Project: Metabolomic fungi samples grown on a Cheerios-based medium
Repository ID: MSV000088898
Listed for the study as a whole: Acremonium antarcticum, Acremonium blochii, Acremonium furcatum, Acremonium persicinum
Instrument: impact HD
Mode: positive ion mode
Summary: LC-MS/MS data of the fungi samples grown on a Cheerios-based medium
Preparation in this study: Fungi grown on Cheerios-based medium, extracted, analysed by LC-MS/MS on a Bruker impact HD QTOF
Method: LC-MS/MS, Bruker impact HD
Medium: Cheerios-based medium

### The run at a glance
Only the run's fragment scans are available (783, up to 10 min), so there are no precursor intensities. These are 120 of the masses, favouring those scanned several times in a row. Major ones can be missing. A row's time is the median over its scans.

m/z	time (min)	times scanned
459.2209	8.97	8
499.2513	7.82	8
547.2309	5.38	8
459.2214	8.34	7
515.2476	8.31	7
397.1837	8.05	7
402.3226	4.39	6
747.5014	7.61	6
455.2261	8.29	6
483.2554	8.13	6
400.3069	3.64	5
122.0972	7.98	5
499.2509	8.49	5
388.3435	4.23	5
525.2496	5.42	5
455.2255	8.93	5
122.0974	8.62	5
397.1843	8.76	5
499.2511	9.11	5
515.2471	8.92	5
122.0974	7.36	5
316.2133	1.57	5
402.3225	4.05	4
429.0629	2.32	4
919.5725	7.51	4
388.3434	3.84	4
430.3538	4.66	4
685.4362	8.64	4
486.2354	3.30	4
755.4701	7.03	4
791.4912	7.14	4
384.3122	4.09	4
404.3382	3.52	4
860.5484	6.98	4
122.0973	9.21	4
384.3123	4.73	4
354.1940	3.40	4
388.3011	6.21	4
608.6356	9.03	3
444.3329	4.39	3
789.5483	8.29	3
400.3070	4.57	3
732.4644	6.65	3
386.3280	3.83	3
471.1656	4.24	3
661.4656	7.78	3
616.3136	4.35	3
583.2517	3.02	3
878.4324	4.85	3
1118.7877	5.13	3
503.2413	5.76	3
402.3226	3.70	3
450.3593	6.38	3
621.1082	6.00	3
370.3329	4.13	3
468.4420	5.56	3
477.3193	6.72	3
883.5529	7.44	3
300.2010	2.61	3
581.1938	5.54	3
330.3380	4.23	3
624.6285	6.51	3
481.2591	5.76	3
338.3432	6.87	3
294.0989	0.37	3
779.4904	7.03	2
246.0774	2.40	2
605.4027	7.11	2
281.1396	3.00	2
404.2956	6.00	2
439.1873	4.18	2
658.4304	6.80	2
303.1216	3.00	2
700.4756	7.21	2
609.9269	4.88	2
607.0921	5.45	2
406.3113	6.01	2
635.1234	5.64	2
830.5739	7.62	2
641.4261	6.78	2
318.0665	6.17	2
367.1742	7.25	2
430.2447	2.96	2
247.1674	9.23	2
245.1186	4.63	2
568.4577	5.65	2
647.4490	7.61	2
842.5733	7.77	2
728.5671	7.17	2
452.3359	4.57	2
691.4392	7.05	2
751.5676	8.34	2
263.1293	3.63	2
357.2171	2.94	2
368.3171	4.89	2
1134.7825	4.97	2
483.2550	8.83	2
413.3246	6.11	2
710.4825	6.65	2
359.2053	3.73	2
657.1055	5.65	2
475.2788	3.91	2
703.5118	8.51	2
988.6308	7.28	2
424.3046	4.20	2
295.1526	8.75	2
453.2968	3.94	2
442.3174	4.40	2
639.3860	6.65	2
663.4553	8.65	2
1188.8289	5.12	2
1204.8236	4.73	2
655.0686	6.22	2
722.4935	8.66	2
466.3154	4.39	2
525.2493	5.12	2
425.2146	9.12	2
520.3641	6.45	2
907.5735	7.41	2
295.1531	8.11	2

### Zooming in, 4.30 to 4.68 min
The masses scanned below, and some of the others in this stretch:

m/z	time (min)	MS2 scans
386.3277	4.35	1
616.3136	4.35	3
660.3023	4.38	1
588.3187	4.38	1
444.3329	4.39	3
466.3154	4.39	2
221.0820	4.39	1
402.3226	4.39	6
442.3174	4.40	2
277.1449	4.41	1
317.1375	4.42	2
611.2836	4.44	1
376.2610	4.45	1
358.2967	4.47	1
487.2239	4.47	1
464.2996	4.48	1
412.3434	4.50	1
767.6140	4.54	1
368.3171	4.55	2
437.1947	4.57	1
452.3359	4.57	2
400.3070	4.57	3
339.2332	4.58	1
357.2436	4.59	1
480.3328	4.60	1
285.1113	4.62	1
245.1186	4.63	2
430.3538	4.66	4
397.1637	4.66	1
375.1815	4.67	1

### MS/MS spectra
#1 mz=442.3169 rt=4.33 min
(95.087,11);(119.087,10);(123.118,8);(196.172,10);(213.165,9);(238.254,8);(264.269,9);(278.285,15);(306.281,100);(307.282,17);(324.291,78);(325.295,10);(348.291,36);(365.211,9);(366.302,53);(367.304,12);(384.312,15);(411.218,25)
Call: Tentative composition C24H44NO6+.
Fragment ions: 384.312 C22H42NO4+ (C2H2O2 lost); 366.302 C22H40NO3+ (C2H4O3 lost); 348.291 C22H38NO2+ (C2H6O4 lost); 324.291 C20H38NO2+ (C4H6O4 lost); 306.281 C20H36NO+ (C4H8O5 lost); 278.285 C19H36N+ (C5H8O6 lost); 264.269 C18H34N+ (C6H10O6 lost); 238.254 C16H32N+; 213.165 C16H21+; 196.172 C12H22NO+; 123.118 C9H15+; 119.087 C9H11+; 95.087 C7H11+

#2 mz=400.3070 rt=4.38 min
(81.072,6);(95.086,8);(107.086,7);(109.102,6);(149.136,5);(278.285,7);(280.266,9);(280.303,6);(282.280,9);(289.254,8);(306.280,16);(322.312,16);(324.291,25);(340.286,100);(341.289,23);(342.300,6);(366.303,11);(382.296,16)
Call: Tentative composition C22H42NO5+.
Fragment ions: 382.296 C22H40NO4+ (H2O lost); 340.286 C20H38NO3+ (C2H4O2 lost); 324.291 C20H38NO2+ (C2H4O3 lost); 322.312 C21H40NO+ (CH2O4 lost); 306.280 C20H36NO+ (C2H6O4 lost); 289.254 C20H33O+; 282.280 C18H36NO+ (C4H6O4 lost); 280.266 C18H34NO+ (C4H8O4 lost); 278.285 C19H36N+ (C3H6O5 lost); 109.102 C8H13+; 107.086 C8H11+; 95.086 C7H11+

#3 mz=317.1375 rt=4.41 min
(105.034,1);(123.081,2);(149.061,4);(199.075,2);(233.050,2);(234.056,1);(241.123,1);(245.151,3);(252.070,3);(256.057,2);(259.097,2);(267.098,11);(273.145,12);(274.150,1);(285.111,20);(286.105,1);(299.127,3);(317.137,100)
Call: C16H22NaO5+; most likely C16H22O5 as [M+Na]+. No structure assigned.

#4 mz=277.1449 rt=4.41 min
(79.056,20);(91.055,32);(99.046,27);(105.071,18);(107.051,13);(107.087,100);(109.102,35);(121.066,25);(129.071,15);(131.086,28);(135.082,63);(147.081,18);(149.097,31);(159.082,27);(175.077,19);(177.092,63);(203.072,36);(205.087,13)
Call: Composition C16H21O4+; not identified further.
Fragment ions: 205.087 C12H13O3+ (C4H8O lost); 203.072 C12H11O3+ (C4H10O lost); 177.092 C11H13O2+ (C5H8O2 lost); 175.077 C11H11O2+ (C5H10O2 lost); 159.082 C11H11O+ (C5H10O3 lost); 149.097 C10H13O+ (C6H8O3 lost); 147.081 C10H11O+ (C6H10O3 lost); 135.082 C9H11O+ (C7H10O3 lost); 131.086 C10H11+ (C6H10O4 lost); 129.071 C10H9+ (C6H12O4 lost); 121.066 C8H9O+ (C8H12O3 lost); 109.102 C8H13+ (C8H8O4 lost); 107.087 C8H11+ (C8H10O4 lost); 107.051 C7H7O+ (C9H14O3 lost); 105.071 C8H9+ (C8H12O4 lost); 99.046 C5H7O2+ (C11H14O2 lost); 91.055 C7H7+ (C9H14O4 lost)

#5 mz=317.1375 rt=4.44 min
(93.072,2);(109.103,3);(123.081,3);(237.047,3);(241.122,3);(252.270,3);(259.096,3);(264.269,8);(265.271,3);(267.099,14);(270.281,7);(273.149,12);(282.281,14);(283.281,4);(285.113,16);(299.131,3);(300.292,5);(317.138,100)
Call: Tentative composition C16H22NaO5+.

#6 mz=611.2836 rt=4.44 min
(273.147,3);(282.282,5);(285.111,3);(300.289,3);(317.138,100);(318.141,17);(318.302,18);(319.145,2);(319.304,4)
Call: Appears at about the same time as scan 3, and together they fit one molecule, C16H22O5, as [M+Na]+ there and [2M+Na]+ here. That would make the ion C32H44NaO10+.
Fragment ions: 317.138 C16H22NaO5+

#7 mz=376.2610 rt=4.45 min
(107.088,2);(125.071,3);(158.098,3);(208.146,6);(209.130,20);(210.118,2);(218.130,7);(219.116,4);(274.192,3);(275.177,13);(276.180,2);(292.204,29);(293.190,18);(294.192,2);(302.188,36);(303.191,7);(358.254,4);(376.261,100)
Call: [M+H]+ of C21H33N3O3; best candidate, uncertain: CC(C)(C)C(=O)Nc1cc(NC(=O)C(C)(C)C)cc(NC(=O)C(C)(C)C)c1.
Fragment ions: 376.261 C21H34N3O3+ precursor; 302.188 C17H24N3O2+ (C4H10O lost); 293.190 C16H25N2O3+ (C5H9N lost); 292.204 C16H26N3O2+ (C5H8O lost); 275.177 C16H23N2O2+ (C5H11NO lost); 274.192 C16H24N3O+ (C5H10O2 lost); 218.130 C12H16N3O+ (C9H18O2 lost); 209.130 C11H17N2O2+ (C10H17NO lost); 208.146 C11H18N3O+ (C10H16O2 lost); 158.098 C11H12N+
Candidates for C21H33N3O3 [M+H]+, with the chance of each: CC(C)(C)C(=O)Nc1cc(NC(=O)C(C)(C)C)cc(NC(=O)C(C)(C)C)c1, p=70%; none of these, p=30%

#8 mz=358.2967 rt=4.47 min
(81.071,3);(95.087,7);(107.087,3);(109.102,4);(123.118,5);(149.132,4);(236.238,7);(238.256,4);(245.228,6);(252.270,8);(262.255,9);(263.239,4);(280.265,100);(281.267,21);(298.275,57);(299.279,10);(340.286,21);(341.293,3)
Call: Composition C20H40NO4+; not identified further.
Fragment ions: 340.286 C20H38NO3+ (H2O lost); 298.275 C18H36NO2+ (C2H4O2 lost); 280.265 C18H34NO+ (C2H6O3 lost); 263.239 C18H31O+; 262.255 C18H32N+; 252.270 C17H34N+ (C3H6O4 lost); 245.228 C18H29+; 238.256 C16H32N+ (C4H8O4 lost); 123.118 C9H15+; 109.102 C8H13+; 95.087 C7H11+

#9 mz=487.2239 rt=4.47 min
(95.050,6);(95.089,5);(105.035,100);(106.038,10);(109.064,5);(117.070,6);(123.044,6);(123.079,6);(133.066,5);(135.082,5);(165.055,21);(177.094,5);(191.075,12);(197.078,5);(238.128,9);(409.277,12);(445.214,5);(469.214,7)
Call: Tentative composition C29H31N2O5+.
Fragment ions: 469.214 C29H29N2O4+ (H2O lost); 445.214 C27H29N2O4+ (C2H2O lost); 191.075 C14H9N+•; 165.055 C9H9O3+; 135.082 C9H11O+; 133.066 C9H9O+; 117.070 C9H9+; 105.035 C7H5O+; 95.050 C6H7O+
Candidates for C29H30N2O5 [M+H]+, with the chance of each: Chrysosporazine D, COc1cc(CC2CN(C(C)=O)C(Cc3ccccc3)CN2C(=O)c2ccccc2)cc2c1OCO2, p=10%; Chrysosporazine U, COc1cc(CC2CN(C(=O)c3ccccc3)C(Cc3ccccc3)CN2C(C)=O)cc2c1OCO2, p=4%; none of these, p=86%

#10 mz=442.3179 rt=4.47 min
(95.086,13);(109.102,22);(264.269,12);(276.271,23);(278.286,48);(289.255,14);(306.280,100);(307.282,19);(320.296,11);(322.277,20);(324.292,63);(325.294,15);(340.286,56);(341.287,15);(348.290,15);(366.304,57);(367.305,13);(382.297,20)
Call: Tentative composition C24H44NO6+.
Fragment ions: 382.297 C22H40NO4+ (C2H4O2 lost); 366.304 C22H40NO3+ (C2H4O3 lost); 340.286 C20H38NO3+ (C4H6O3 lost); 324.292 C20H38NO2+ (C4H6O4 lost); 322.277 C20H36NO2+ (C4H8O4 lost); 320.296 C21H38NO+ (C3H6O5 lost); 306.280 C20H36NO+ (C4H8O5 lost); 289.255 C20H33O+ (C4H11NO5 lost); 278.286 C19H36N+ (C5H8O6 lost); 276.271 C19H34N+ (C5H10O6 lost); 109.102 C8H13+; 95.086 C7H11+

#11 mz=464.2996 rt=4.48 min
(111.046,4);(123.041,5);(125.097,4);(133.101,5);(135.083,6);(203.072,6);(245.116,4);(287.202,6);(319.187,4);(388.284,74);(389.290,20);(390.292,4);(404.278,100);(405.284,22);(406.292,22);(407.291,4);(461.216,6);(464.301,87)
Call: Tentative composition C24H43NNaO6+. Another ion of the same compound would help confirm this.

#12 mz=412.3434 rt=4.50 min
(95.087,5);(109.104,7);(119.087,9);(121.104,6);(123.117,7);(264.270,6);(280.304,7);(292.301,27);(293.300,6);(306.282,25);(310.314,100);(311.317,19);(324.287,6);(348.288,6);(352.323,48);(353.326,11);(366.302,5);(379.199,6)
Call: Composition C24H46NO4+; not identified further.
Fragment ions: 366.302 C22H40NO3+ (C2H6O lost); 352.323 C22H42NO2+ (C2H4O2 lost); 310.314 C20H40NO+ (C4H6O3 lost); 306.282 C20H36NO+ (C4H10O3 lost); 292.301 C20H38N+ (C4H8O4 lost); 264.270 C18H34N+ (C6H12O4 lost); 123.117 C9H15+; 119.087 C9H11+; 95.087 C7H11+

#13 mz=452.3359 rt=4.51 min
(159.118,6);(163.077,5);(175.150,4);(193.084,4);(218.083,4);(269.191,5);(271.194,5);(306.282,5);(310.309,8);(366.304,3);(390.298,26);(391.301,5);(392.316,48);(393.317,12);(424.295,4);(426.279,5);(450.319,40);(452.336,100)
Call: Neutral losses: C2H4O2 to 392.316. By mass alone: 159.118 C12H15+.

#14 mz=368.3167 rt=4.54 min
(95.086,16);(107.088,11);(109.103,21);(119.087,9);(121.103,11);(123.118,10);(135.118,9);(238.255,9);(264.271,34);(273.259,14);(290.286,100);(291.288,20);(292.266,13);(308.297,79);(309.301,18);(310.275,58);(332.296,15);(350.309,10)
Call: C22H42NO3+; most likely C22H41NO3 as [M+H]+. No structure assigned.
Fragment ions: 350.309 C22H40NO2+ (H2O lost); 332.296 C22H38NO+ (2 H2O lost); 310.275 C19H36NO2+ (C3H6O lost); 308.297 C20H38NO+ (C2H4O2 lost); 292.266 C19H34NO+ (C3H8O2 lost); 290.286 C20H36N+ (C2H6O3 lost); 273.259 C20H33+; 264.271 C18H34N+ (C4H8O3 lost); 238.255 C16H32N+ (C6H10O3 lost); 135.118 C10H15+; 123.118 C9H15+; 121.103 C9H13+; 119.087 C9H11+; 109.103 C8H13+; 95.086 C7H11+

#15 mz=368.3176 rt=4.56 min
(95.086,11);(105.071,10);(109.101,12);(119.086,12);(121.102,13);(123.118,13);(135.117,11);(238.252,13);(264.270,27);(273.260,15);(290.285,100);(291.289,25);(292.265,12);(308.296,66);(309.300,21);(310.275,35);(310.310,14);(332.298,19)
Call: C22H42NO3+; most likely C22H41NO3 as [M+H]+. No structure assigned.
Fragment ions: 332.298 C22H38NO+ (2 H2O lost); 310.275 C19H36NO2+ (C3H6O lost); 308.296 C20H38NO+ (C2H4O2 lost); 292.265 C19H34NO+ (C3H8O2 lost); 290.285 C20H36N+ (C2H6O3 lost); 273.260 C20H33+; 264.270 C18H34N+ (C4H8O3 lost); 135.117 C10H15+; 123.118 C9H15+; 121.102 C9H13+; 119.086 C9H11+; 109.101 C8H13+; 105.071 C8H9+; 95.086 C7H11+

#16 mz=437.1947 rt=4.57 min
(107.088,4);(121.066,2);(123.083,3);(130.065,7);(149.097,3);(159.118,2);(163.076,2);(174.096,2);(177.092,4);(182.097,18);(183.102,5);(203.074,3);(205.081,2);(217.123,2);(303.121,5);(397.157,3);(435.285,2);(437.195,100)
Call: Tentative composition C24H30NaO6+. This scan alone may not settle the call.

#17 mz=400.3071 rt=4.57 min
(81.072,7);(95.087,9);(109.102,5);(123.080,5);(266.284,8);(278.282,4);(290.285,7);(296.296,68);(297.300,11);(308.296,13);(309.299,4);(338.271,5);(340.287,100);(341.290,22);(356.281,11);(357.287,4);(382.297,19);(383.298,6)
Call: C22H42NO5+; most likely C22H41NO5 as [M+H]+. No structure assigned.
Fragment ions: 382.297 C22H40NO4+ (H2O lost); 356.281 C20H38NO4+ (C2H4O lost); 340.287 C20H38NO3+ (C2H4O2 lost); 338.271 C20H36NO3+ (C2H6O2 lost); 308.296 C20H38NO+ (C2H4O4 lost); 296.296 C19H38NO+ (C3H4O4 lost); 109.102 C8H13+; 95.087 C7H11+

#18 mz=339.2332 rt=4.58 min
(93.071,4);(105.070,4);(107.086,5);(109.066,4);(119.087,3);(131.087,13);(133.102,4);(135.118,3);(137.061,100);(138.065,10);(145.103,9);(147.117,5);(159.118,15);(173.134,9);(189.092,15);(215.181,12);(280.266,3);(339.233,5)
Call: C23H31O2+; most likely C23H30O2 as [M+H]+. No structure assigned.
Fragment ions: 339.233 C23H31O2+ precursor; 215.181 C16H23+ (C7H8O2 lost); 189.092 C12H13O2+ (C11H18 lost); 173.134 C13H17+ (C10H14O2 lost); 159.118 C12H15+ (C11H16O2 lost); 147.117 C11H15+ (C12H16O2 lost); 145.103 C11H13+ (C12H18O2 lost); 137.061 C8H9O2+; 131.087 C10H11+; 109.066 C7H9O+; 107.086 C8H11+
Candidates, with the chance of each: Photeroid B, C=C(C)C1CC=C(C)C2CC3Cc4c(C)cc(O)cc4OC3(C)CC12 as [M+H]+, p=31%; C=C1CC2C3CC(=CO)C4=CC(=O)CCC4C3CCC2(C)C1C=CC as [M+H]+, p=5%; Photeroid A, CC1=CCC(C(C)(C)O)C2CC3(C)Oc4cc(O)cc(C)c4CC3CC12 as [M+H-H2O]+, p=4%; none of these, p=60%

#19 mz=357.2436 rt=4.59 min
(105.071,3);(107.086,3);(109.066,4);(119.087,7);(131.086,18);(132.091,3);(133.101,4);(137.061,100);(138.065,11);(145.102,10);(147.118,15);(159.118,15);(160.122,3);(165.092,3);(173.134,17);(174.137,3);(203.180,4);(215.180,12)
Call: Composition C23H33O3+; not identified further.
Fragment ions: 215.180 C16H23+ (C7H10O3 lost); 203.180 C15H23+ (C8H10O3 lost); 173.134 C13H17+ (C10H16O3 lost); 159.118 C12H15+ (C11H18O3 lost); 147.118 C11H15+; 145.102 C11H13+; 137.061 C8H9O2+; 131.086 C10H11+; 119.087 C9H11+

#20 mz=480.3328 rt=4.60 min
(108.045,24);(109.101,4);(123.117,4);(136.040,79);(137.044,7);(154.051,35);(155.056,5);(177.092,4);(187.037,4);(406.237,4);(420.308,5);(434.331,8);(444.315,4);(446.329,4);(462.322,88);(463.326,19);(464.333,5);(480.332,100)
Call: Formula candidates: C25H47NNaO6+, score 0.20. By mass alone: 108.045 C6H6NO+.

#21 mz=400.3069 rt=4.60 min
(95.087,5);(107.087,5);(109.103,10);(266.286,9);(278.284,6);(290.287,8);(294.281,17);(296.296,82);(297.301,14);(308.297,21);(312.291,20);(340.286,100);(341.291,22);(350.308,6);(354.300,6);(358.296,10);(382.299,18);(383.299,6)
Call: C22H42NO5+; most likely C22H41NO5 as [M+H]+. No structure assigned.
Fragment ions: 382.299 C22H40NO4+ (H2O lost); 358.296 C20H40NO4+ (C2H2O lost); 340.286 C20H38NO3+ (C2H4O2 lost); 312.291 C19H38NO2+ (C3H4O3 lost); 308.297 C20H38NO+ (C2H4O4 lost); 296.296 C19H38NO+ (C3H4O4 lost); 294.281 C19H36NO+ (C3H6O4 lost); 290.287 C20H36N+ (C2H6O5 lost); 266.286 C18H36N+ (C4H6O5 lost)

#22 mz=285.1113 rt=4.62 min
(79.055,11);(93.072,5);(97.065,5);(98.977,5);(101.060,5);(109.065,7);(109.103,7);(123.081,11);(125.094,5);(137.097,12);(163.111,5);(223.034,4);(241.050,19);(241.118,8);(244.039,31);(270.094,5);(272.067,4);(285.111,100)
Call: Tentative composition C15H18NaO4+.
Fragment ions: 285.111 C15H18NaO4+ precursor; 241.050 C12H10NaO4+ (C3H8 lost); 137.097 C9H13O+ (C6H5NaO3 lost); 123.081 C8H11O+ (C7H7NaO3 lost); 109.103 C8H13+ (C7H5NaO4 lost); 109.065 C7H9O+ (C8H9NaO3 lost); 101.060 C5H9O2+ (C10H9NaO2 lost); 97.065 C6H9O+ (C9H9NaO3 lost); 93.072 C7H9+ (C8H9NaO4 lost); 79.055 C6H7+

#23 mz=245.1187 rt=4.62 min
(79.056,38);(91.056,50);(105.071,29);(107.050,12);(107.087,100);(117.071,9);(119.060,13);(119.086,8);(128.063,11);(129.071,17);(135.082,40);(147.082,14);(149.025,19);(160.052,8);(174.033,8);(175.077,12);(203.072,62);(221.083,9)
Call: C15H17O3+; most likely C15H16O3 as [M+H]+. No structure assigned.
Fragment ions: 203.072 C12H11O3+ (C3H6 lost); 175.077 C11H11O2+ (C4H6O lost); 149.025 C8H5O3+ (C7H12 lost); 147.082 C10H11O+ (C5H6O2 lost); 135.082 C9H11O+ (C6H6O2 lost); 129.071 C10H9+ (C5H8O3 lost); 128.063 C10H8+•; 119.086 C9H11+ (C6H6O3 lost); 117.071 C9H9+ (C6H8O3 lost); 107.087 C8H11+ (C7H6O3 lost); 107.050 C7H7O+ (C8H10O2 lost); 105.071 C8H9+ (C7H8O3 lost); 91.056 C7H7+ (C8H10O3 lost)

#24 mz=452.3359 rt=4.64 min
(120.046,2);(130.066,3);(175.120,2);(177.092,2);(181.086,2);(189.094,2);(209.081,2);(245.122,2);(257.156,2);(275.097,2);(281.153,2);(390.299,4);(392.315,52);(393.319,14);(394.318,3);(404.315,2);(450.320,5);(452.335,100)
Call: Composition C24H47NNaO5+; not identified further. Another ion of the same compound would help confirm this.
Fragment ions: 452.335 C24H47NNaO5+ precursor; 392.315 C22H43NNaO3+ (C2H4O2 lost); 130.066 C9H8N+

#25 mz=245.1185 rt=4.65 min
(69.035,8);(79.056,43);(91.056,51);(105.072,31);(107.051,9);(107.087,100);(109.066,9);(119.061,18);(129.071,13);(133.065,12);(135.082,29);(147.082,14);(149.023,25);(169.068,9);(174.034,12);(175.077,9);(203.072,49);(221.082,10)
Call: C15H17O3+; most likely C15H16O3 as [M+H]+. No structure assigned.
Fragment ions: 203.072 C12H11O3+ (C3H6 lost); 175.077 C11H11O2+ (C4H6O lost); 149.023 C8H5O3+ (C7H12 lost); 147.082 C10H11O+ (C5H6O2 lost); 135.082 C9H11O+ (C6H6O2 lost); 133.065 C9H9O+ (C6H8O2 lost); 129.071 C10H9+ (C5H8O3 lost); 109.066 C7H9O+ (C8H8O2 lost); 107.087 C8H11+ (C7H6O3 lost); 107.051 C7H7O+ (C8H10O2 lost); 91.056 C7H7+ (C8H10O3 lost)

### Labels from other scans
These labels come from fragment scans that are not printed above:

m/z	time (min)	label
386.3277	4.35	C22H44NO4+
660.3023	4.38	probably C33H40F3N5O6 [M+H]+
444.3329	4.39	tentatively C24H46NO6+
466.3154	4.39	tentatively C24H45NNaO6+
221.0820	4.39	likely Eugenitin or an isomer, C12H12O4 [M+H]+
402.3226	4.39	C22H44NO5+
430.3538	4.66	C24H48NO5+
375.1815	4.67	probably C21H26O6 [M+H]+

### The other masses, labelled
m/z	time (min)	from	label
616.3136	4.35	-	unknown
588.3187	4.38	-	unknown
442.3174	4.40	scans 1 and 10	tentatively C24H44NO6+
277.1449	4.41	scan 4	C16H21O4+
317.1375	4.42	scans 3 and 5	probably C16H22O5 [M+Na]+
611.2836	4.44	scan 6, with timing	probably [2M+Na]+ of the molecule that gives 317.1375 (C16H22O5)
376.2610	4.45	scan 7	tentatively CC(C)(C)C(=O)Nc1cc(NC(=O)C(C)(C)C)cc(NC(=O)C(C)(C)C)c1, C21H33N3O3 [M+H]+, usually a lab contaminant
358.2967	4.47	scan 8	C20H40NO4+
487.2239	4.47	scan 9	tentatively C29H31N2O5+
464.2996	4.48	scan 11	tentatively C24H43NNaO6+
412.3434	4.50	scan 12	C24H46NO4+
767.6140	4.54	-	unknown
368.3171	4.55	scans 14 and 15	probably C22H41NO3 [M+H]+
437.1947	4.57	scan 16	tentatively C24H30NaO6+
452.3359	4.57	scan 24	probably C24H47NNaO5+
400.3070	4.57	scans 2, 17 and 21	probably C22H41NO5 [M+H]+
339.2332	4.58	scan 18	probably C23H30O2 [M+H]+
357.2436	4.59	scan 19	C23H33O3+
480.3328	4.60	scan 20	unknown
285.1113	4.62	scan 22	tentatively C15H18NaO4+
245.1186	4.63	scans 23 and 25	probably C15H16O3 [M+H]+
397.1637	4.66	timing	probably [M+Na]+ of the molecule that gives 375.1815 (C21H26O6)

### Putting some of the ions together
- At 4.42 min, 2 masses probably come from one molecule, C16H22O5: 317.1375 [M+Na]+ and 611.2836 [2M+Na]+.
- At 4.67 min, 2 masses probably come from one molecule, C21H26O6: 375.1815 [M+H]+ and 397.1637 [M+Na]+.